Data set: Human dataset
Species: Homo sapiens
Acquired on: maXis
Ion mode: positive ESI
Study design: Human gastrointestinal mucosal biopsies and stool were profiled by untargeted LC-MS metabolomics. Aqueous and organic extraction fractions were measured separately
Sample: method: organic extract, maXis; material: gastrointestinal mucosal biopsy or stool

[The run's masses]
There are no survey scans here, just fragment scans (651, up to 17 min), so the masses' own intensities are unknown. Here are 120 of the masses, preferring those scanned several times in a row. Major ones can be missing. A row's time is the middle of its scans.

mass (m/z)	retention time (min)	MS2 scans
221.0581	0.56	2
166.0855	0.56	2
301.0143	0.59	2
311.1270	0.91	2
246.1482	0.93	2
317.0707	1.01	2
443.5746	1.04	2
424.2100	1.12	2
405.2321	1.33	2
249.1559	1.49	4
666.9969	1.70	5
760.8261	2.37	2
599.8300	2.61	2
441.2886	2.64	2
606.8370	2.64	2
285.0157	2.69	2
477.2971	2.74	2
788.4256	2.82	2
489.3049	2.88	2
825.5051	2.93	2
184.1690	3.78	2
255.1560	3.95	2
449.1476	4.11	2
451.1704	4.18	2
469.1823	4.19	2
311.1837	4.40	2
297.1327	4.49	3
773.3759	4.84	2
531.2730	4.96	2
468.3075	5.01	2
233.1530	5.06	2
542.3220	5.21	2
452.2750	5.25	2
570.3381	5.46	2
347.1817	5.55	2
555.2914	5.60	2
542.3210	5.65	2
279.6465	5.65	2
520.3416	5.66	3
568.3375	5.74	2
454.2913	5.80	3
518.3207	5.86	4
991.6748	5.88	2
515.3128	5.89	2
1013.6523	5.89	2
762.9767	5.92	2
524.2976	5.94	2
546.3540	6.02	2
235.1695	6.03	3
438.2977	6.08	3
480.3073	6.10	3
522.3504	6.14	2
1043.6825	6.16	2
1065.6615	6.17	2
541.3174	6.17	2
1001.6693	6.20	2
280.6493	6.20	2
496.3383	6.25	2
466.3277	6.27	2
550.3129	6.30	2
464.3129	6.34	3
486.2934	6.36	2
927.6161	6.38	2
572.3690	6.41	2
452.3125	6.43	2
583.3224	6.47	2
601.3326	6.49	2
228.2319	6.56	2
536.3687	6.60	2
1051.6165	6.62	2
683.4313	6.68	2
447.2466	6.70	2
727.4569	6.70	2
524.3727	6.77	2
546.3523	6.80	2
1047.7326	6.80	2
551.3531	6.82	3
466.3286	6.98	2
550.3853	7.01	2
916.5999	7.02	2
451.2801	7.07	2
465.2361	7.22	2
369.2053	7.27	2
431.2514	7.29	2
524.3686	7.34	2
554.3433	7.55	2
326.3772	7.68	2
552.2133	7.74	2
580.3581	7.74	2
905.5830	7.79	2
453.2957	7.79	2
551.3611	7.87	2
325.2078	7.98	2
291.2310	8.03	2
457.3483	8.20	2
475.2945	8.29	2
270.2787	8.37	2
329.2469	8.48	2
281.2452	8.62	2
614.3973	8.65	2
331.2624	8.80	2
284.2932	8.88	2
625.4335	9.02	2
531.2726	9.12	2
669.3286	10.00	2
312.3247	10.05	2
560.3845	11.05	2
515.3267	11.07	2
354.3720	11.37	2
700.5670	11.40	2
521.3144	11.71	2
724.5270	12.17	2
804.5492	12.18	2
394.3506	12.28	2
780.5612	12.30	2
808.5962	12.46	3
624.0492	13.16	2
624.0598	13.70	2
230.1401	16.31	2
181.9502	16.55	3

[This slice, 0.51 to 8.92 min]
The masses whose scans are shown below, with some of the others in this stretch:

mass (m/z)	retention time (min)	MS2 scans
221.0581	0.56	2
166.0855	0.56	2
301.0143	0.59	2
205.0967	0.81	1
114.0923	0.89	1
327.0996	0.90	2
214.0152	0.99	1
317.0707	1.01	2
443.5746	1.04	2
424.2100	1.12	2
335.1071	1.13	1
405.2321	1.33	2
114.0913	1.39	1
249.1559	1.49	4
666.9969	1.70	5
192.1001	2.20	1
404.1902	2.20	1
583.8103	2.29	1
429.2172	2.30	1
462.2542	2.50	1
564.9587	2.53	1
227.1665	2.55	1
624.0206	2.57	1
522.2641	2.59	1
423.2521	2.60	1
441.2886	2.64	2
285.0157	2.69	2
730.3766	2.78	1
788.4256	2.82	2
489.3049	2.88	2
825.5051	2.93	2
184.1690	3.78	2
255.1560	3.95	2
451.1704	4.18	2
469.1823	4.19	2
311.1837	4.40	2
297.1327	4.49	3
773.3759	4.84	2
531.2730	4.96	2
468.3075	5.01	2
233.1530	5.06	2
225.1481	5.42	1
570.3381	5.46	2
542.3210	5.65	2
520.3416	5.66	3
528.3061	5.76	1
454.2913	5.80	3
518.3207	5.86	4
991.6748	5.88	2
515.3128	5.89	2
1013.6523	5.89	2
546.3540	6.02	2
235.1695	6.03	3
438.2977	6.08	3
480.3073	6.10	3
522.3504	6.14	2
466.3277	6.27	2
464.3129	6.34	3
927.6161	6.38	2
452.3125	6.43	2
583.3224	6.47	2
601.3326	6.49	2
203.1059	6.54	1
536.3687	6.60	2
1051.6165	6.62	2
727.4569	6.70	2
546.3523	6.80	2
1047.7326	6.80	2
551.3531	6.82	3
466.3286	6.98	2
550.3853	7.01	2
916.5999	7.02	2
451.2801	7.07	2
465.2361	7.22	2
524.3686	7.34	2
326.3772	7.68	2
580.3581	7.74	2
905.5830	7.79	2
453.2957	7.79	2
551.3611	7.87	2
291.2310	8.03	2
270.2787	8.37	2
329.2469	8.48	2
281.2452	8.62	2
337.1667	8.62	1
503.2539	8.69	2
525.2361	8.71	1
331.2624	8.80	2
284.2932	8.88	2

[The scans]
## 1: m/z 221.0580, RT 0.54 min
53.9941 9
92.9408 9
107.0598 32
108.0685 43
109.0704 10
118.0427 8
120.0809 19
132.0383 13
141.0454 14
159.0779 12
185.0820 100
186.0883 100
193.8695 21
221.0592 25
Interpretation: C10H10ClN4+; most likely C10H9ClN4 as [M+H]+. No structure assigned.
Peak assignments: 221.0592 C10H10ClN4+ (precursor); 185.0820 C10H9N4+ (loss of HCl); 120.0809 C8H10N+; 107.0598 C6H7N2+

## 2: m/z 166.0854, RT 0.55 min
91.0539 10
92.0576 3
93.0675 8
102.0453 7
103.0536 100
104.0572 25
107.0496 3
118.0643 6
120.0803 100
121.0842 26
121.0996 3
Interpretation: Tentatively Phenylalanine, NC(Cc1ccccc1)C(=O)O (C9H11NO2, [M+H]+).
Chance of each structure for C9H11NO2 [M+H]+: 0.66 Phenylalanine, NC(Cc1ccccc1)C(=O)O; 0.34 not listed
Peak assignments: 120.0803 C8H10N+ (loss of CH2O2); 118.0643 C8H8N+ (loss of CH4O2); 103.0536 C8H7+ (loss of CH5NO2); 91.0539 C7H7+ (loss of C2H5NO2)

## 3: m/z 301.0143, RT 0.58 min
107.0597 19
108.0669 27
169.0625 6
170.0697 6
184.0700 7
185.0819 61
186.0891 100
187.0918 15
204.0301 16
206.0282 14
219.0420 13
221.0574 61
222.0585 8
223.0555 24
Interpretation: Neutral losses: SO3 to 221.0574. Ranked ion formulas (unconfirmed): C10H10ClN4O3S+ 0.15.

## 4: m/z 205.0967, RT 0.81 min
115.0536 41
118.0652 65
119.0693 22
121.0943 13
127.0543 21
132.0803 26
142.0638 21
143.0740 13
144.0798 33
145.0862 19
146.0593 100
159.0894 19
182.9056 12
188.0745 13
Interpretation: Tentatively Tryptophan, NC(Cc1c[nH]c2ccccc12)C(=O)O (C11H12N2O2, [M+H]+).
Chance of each structure for C11H12N2O2 [M+H]+: 0.58 Tryptophan, NC(Cc1c[nH]c2ccccc12)C(=O)O; 0.42 not listed
Peak assignments: 146.0593 C9H8NO+ (loss of C2H5NO); 144.0798 C10H10N+ (loss of CH3NO2); 142.0638 C10H8N+ (loss of CH5NO2); 132.0803 C9H10N+ (loss of C2H3NO2); 127.0543 C10H7+ (loss of CH6N2O2); 118.0652 C8H8N+ (loss of C3H5NO2); 115.0536 C9H7+ (loss of C2H6N2O2)

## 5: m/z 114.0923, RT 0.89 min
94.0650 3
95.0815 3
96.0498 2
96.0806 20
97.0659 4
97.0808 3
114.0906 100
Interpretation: Neutral losses: NH3 to 97.0659, H2O to 96.0806. Fragments with one fitting formula: 96.0806 C6H10N+.

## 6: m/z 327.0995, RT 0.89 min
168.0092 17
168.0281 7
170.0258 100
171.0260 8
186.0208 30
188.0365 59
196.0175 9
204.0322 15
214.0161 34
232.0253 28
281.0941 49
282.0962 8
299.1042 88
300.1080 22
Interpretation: Neutral losses: CO to 299.1042, CH2O2 to 281.0941. Ranked ion formulas (unconfirmed): C14H19N2O5S+ 0.75. Top candidate: [M+H]+ of C14H18N2O5S. Under C14H19N2O5S+: fragment formulas: 299.1042 C13H19N2O4S+, 281.0941 C13H17N2O3S+, 232.0253 C8H10NO5S+, 214.0161 C8H8NO4S+, 204.0322 C7H10NO4S+, 188.0365 C7H10NO3S+, 186.0208 C7H8NO3S+, 171.0260 C11H7S+, 170.0258 C7H8NO2S+, 168.0281 C7H6NO4+.

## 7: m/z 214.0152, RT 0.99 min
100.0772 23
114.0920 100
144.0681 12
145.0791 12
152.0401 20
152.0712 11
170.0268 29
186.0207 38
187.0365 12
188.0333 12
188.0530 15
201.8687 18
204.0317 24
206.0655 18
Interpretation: Neutral losses: CO to 186.0207.

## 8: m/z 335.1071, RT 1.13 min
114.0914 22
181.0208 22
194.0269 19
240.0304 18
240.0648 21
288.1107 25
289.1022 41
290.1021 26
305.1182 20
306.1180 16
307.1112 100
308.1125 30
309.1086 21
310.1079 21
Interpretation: Neutral losses: CO to 307.1112, CH2O2 to 289.1022.

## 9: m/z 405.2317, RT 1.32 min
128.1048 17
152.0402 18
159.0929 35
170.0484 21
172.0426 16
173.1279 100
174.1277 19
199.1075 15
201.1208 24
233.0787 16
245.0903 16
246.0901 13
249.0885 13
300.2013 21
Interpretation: Fragments with one fitting formula: 174.1277 C12H16N+.

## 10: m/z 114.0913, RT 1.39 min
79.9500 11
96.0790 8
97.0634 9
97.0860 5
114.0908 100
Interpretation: Best ion formula, uncertain: C6H12NO+. This scan alone may not settle the call.

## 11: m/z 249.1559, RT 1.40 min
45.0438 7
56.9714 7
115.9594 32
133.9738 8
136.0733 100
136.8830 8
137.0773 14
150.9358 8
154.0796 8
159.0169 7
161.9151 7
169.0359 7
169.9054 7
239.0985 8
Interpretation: Best ion formula, uncertain: C12H22N2NaO2+. Another ion of the same compound would help confirm this.
Peak assignments: 136.0733 C6H11NNaO+

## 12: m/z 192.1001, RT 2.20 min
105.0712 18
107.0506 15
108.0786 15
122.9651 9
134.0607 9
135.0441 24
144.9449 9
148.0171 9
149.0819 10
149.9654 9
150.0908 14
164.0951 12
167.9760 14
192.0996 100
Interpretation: Composition C11H14NO2+; not identified further. This scan alone may not settle the call.

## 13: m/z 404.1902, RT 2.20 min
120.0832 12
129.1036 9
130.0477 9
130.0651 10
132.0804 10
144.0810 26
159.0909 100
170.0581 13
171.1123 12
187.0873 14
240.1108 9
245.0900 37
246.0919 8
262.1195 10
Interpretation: Best ion formula, uncertain: C19H26N5O5+. This scan alone may not settle the call.
Peak assignments: 240.1108 C14H14N3O+; 187.0873 C11H11N2O+; 171.1123 C8H15N2O2+; 159.0909 C10H11N2+; 144.0810 C10H10N+; 132.0804 C9H10N+; 130.0651 C9H8N+

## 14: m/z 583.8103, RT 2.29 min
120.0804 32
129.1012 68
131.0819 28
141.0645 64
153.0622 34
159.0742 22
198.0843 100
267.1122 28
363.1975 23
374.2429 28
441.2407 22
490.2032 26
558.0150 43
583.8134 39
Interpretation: Fragments with one fitting formula: 120.0804 C8H10N+.

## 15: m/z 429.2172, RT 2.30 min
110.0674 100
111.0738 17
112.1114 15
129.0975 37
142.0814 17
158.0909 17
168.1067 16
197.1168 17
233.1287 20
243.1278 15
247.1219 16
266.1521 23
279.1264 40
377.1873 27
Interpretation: Fragments with one fitting formula: 112.1114 C7H14N+.

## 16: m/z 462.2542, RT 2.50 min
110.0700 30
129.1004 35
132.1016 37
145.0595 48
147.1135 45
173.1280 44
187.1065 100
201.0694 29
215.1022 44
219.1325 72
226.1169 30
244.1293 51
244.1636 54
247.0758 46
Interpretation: C19H36N5O8+; most likely C19H35N5O8 as [M+H]+. No structure assigned.
Peak assignments: 244.1636 C11H22N3O3+; 244.1293 C10H18N3O4+; 226.1169 C10H16N3O3+; 219.1325 C9H19N2O4+; 215.1022 C9H15N2O4+; 201.0694 C16H9+; 187.1065 C8H15N2O3+; 173.1280 C8H17N2O2+; 147.1135 C6H15N2O2+; 145.0595 C5H9N2O3+; 132.1016 C6H14NO2+; 110.0700 C5H8N3+

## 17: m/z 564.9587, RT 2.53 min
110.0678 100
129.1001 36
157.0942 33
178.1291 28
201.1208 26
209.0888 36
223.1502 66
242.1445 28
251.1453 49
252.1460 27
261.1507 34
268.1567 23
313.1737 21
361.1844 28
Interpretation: Unassigned.

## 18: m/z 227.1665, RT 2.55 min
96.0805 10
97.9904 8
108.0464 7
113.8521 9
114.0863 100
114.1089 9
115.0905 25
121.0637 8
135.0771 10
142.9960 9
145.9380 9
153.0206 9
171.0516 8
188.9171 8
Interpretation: Possibly a dimer of the ion at 114.0863.

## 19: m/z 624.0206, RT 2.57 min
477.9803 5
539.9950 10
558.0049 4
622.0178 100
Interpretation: Likely inorganic or metal-containing ion.

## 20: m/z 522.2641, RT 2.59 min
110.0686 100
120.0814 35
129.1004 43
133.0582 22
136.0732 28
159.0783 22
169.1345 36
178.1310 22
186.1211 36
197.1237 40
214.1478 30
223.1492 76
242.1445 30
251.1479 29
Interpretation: Fragments with one fitting formula: 169.1345 C9H17N2O+, 120.0814 C8H10N+.

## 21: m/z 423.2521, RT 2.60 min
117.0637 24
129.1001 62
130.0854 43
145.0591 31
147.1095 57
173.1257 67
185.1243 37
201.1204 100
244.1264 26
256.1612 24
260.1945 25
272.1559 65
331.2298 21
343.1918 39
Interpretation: Fragments with one fitting formula: 145.0591 C5H9N2O3+.

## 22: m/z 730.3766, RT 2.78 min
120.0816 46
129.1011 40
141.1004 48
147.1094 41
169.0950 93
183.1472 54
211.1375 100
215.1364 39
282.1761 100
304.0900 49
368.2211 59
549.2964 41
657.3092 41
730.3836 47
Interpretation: Formula C39H46F3N9O2 ([M+H]+), rings plus double bonds: 20. No structure assigned.
Peak assignments: 730.3836 C39H47F3N9O2+ (precursor); 657.3092 C37H40F3N6O2+ (loss of C2H7N3); 129.1011 C6H13N2O+

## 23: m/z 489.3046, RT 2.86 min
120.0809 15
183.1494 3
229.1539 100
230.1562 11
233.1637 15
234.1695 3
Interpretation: Composition C26H41N4O5+; not identified further.
Peak assignments: 233.1637 C14H21N2O+; 229.1539 C11H21N2O3+; 120.0809 C8H10N+

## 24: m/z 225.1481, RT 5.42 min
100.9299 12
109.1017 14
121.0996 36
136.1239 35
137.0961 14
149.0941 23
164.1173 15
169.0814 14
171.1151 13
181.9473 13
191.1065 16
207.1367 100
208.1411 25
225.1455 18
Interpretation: Composition C13H21O3+; not identified further.
Peak assignments: 225.1455 C13H21O3+ (precursor); 207.1367 C13H19O2+ (loss of H2O); 191.1065 C12H15O2+; 171.1151 C13H15+ (loss of 3 H2O); 137.0961 C9H13O+ (loss of C4H8O2); 121.0996 C9H13+; 109.1017 C8H13+

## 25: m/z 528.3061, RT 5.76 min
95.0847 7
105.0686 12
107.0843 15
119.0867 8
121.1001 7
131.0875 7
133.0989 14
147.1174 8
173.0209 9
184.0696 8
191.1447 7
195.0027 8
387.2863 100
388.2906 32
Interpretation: Composition C27H47NO7P+; not identified further. Class: Glycerophospholipids.
Peak assignments: 387.2863 C25H39O3+; 173.0209 C3H10O6P+; 147.1174 C11H15+; 121.1001 C9H13+; 107.0843 C8H11+; 105.0686 C8H9+; 95.0847 C7H11+

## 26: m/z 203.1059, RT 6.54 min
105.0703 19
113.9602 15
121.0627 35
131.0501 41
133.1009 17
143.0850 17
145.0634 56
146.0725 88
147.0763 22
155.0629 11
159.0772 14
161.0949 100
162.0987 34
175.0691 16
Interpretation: Composition C13H15O2+; not identified further.
Peak assignments: 161.0949 C11H13O+ (loss of C2H2O); 145.0634 C10H9O+ (loss of C3H6O); 143.0850 C11H11+ (loss of C2H4O2); 133.1009 C10H13+ (loss of C3H2O2); 131.0501 C9H7O+ (loss of C4H8O); 105.0703 C8H9+ (loss of C5H6O2)

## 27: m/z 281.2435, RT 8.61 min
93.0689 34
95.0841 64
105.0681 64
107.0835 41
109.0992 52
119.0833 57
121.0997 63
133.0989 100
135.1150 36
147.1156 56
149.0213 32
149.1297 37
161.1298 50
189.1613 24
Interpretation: Unknown.

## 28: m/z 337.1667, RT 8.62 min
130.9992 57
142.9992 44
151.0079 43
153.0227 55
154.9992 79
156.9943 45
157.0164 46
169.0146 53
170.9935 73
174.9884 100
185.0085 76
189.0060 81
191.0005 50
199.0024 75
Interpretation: Likely metal adduct ion.

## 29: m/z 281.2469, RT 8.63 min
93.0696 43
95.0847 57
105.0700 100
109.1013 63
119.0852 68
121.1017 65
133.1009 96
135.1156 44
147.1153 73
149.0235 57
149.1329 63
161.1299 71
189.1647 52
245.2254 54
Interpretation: Composition C18H33O2+; not identified further. Class: Fatty Acyls. This scan alone may not settle the call.
Peak assignments: 245.2254 C18H29+ (loss of 2 H2O); 149.1329 C11H17+; 147.1153 C11H15+; 135.1156 C10H15+; 133.1009 C10H13+; 121.1017 C9H13+; 119.0852 C9H11+; 109.1013 C8H13+; 105.0700 C8H9+; 95.0847 C7H11+; 93.0696 C7H9+

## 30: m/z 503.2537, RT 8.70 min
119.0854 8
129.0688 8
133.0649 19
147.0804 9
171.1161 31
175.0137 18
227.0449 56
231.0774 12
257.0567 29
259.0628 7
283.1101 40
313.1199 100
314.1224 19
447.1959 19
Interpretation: Best ion formula, uncertain: C28H40O6P+.
Peak assignments: 313.1199 C15H22O5P+; 283.1101 C14H20O4P+; 257.0567 C11H14O5P+; 231.0774 C10H16O4P+; 227.0449 C10H12O4P+; 175.0137 C6H8O4P+; 171.1161 C13H15+; 147.0804 C10H11O+; 133.0649 C9H9O+; 129.0688 C10H9+; 119.0854 C9H11+

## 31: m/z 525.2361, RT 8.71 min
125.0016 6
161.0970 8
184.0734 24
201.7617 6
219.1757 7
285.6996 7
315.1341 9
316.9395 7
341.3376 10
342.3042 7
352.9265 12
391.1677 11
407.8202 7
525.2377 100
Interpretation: Not annotated.

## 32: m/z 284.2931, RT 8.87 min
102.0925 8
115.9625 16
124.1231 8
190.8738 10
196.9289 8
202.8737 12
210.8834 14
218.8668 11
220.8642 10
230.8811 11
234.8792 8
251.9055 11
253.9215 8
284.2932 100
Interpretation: Best ion formula, uncertain: C18H38NO+.

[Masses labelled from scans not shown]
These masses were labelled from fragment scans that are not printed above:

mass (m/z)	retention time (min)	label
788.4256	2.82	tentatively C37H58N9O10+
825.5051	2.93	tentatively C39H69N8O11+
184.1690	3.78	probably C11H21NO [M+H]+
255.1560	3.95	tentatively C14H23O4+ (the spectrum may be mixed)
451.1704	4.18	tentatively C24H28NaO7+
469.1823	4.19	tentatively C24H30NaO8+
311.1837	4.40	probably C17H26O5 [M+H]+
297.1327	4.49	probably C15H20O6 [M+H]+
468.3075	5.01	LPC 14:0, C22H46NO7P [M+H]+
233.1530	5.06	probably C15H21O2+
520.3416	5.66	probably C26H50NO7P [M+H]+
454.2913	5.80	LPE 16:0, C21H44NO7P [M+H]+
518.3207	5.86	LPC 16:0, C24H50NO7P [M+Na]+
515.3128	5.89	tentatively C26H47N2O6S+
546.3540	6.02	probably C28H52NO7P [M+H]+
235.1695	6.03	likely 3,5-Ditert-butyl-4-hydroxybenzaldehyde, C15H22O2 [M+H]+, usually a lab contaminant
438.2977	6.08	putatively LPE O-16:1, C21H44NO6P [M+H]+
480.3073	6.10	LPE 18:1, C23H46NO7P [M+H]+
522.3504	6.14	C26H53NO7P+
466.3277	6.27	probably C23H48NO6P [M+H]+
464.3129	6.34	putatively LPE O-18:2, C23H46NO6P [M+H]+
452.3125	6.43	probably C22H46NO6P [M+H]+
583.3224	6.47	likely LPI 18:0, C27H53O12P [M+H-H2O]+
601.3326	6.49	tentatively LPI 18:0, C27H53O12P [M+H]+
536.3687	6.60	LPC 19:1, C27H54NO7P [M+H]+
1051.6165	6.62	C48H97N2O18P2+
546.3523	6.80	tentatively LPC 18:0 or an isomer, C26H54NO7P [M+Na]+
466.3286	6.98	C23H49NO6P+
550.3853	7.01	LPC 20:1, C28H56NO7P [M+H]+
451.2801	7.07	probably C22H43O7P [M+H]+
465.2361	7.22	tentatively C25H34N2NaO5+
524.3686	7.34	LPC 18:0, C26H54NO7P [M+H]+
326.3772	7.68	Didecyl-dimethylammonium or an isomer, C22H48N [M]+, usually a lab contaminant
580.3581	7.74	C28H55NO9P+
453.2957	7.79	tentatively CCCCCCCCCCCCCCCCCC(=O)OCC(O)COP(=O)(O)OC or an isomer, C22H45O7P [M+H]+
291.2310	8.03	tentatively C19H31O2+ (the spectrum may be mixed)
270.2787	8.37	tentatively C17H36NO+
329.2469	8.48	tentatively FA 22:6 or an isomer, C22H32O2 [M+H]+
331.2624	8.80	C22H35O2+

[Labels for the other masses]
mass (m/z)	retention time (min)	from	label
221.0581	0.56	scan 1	probably C10H9ClN4 [M+H]+
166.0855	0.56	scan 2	tentatively Phenylalanine, C9H11NO2 [M+H]+
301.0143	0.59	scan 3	no label
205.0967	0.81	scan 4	tentatively Tryptophan, C11H12N2O2 [M+H]+
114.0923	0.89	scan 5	no label
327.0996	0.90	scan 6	no label
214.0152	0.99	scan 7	no label
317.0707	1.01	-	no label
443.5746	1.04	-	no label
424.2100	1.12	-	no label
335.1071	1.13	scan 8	no label
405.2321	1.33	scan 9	no label
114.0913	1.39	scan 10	tentatively C6H12NO+
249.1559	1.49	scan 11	tentatively C12H22N2NaO2+
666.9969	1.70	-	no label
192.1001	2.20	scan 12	probably C11H14NO2+
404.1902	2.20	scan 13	tentatively C19H26N5O5+
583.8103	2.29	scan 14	no label
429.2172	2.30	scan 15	no label
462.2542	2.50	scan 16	probably C19H35N5O8 [M+H]+
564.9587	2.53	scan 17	no label
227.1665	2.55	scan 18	no label
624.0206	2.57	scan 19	probably an inorganic or metal-containing ion
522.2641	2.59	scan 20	no label
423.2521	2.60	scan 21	no label
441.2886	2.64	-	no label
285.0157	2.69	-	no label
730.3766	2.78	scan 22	probably C39H46F3N9O2 [M+H]+
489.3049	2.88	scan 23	C26H41N4O5+
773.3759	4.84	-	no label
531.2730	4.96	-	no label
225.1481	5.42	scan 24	C13H21O3+
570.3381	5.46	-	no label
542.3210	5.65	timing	probably [M+Na]+ of the molecule that gives 520.3416 (C26H50NO7P)
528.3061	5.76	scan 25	C27H47NO7P+
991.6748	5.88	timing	probably [2M+H]+ of the molecule that gives 518.3207 (LPC 16:0)
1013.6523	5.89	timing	probably [2M+Na]+ of the molecule that gives 518.3207 (LPC 16:0)
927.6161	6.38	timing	probably [2M+H]+ of the molecule that gives 464.3129 (putatively LPE O-18:2)
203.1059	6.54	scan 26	C13H15O2+
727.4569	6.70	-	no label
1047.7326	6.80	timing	probably [2M+H]+ of the molecule that gives 546.3523 (tentatively LPC 18:0 or an isomer)
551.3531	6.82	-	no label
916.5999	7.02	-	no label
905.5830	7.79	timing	probably [2M+H]+ of the molecule that gives 453.2957 (tentatively CCCCCCCCCCCCCCCCCC(=O)OCC(O)COP(=O)(O)OC or an isomer)
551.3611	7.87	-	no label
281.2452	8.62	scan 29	probably C18H33O2+
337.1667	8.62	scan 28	probably a metal adduct ion
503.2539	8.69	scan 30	tentatively C28H40O6P+
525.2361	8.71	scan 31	no label
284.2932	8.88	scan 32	tentatively C18H38NO+

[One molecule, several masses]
- At 5.66 min, 2 masses probably come from one molecule, C26H50NO7P: 520.3416 [M+H]+ and 542.3210 [M+Na]+.
- At 5.86 min, 3 masses probably come from one molecule, LPC 16:0 (C24H50NO7P): 518.3207 [M+Na]+, 991.6748 [2M+H]+ and 1013.6523 [2M+Na]+.
- At 6.34 min, 2 masses probably come from one molecule, putatively LPE O-18:2 (C23H46NO6P): 464.3129 [M+H]+ and 927.6161 [2M+H]+.
- At 6.80 min, 2 masses probably come from one molecule, tentatively LPC 18:0 or an isomer (C26H54NO7P): 546.3523 [M+Na]+ and 1047.7326 [2M+H]+.
- At 7.79 min, 2 masses probably come from one molecule, tentatively CCCCCCCCCCCCCCCCCC(=O)OCC(O)COP(=O)(O)OC or an isomer (C22H45O7P): 453.2957 [M+H]+ and 905.5830 [2M+H]+.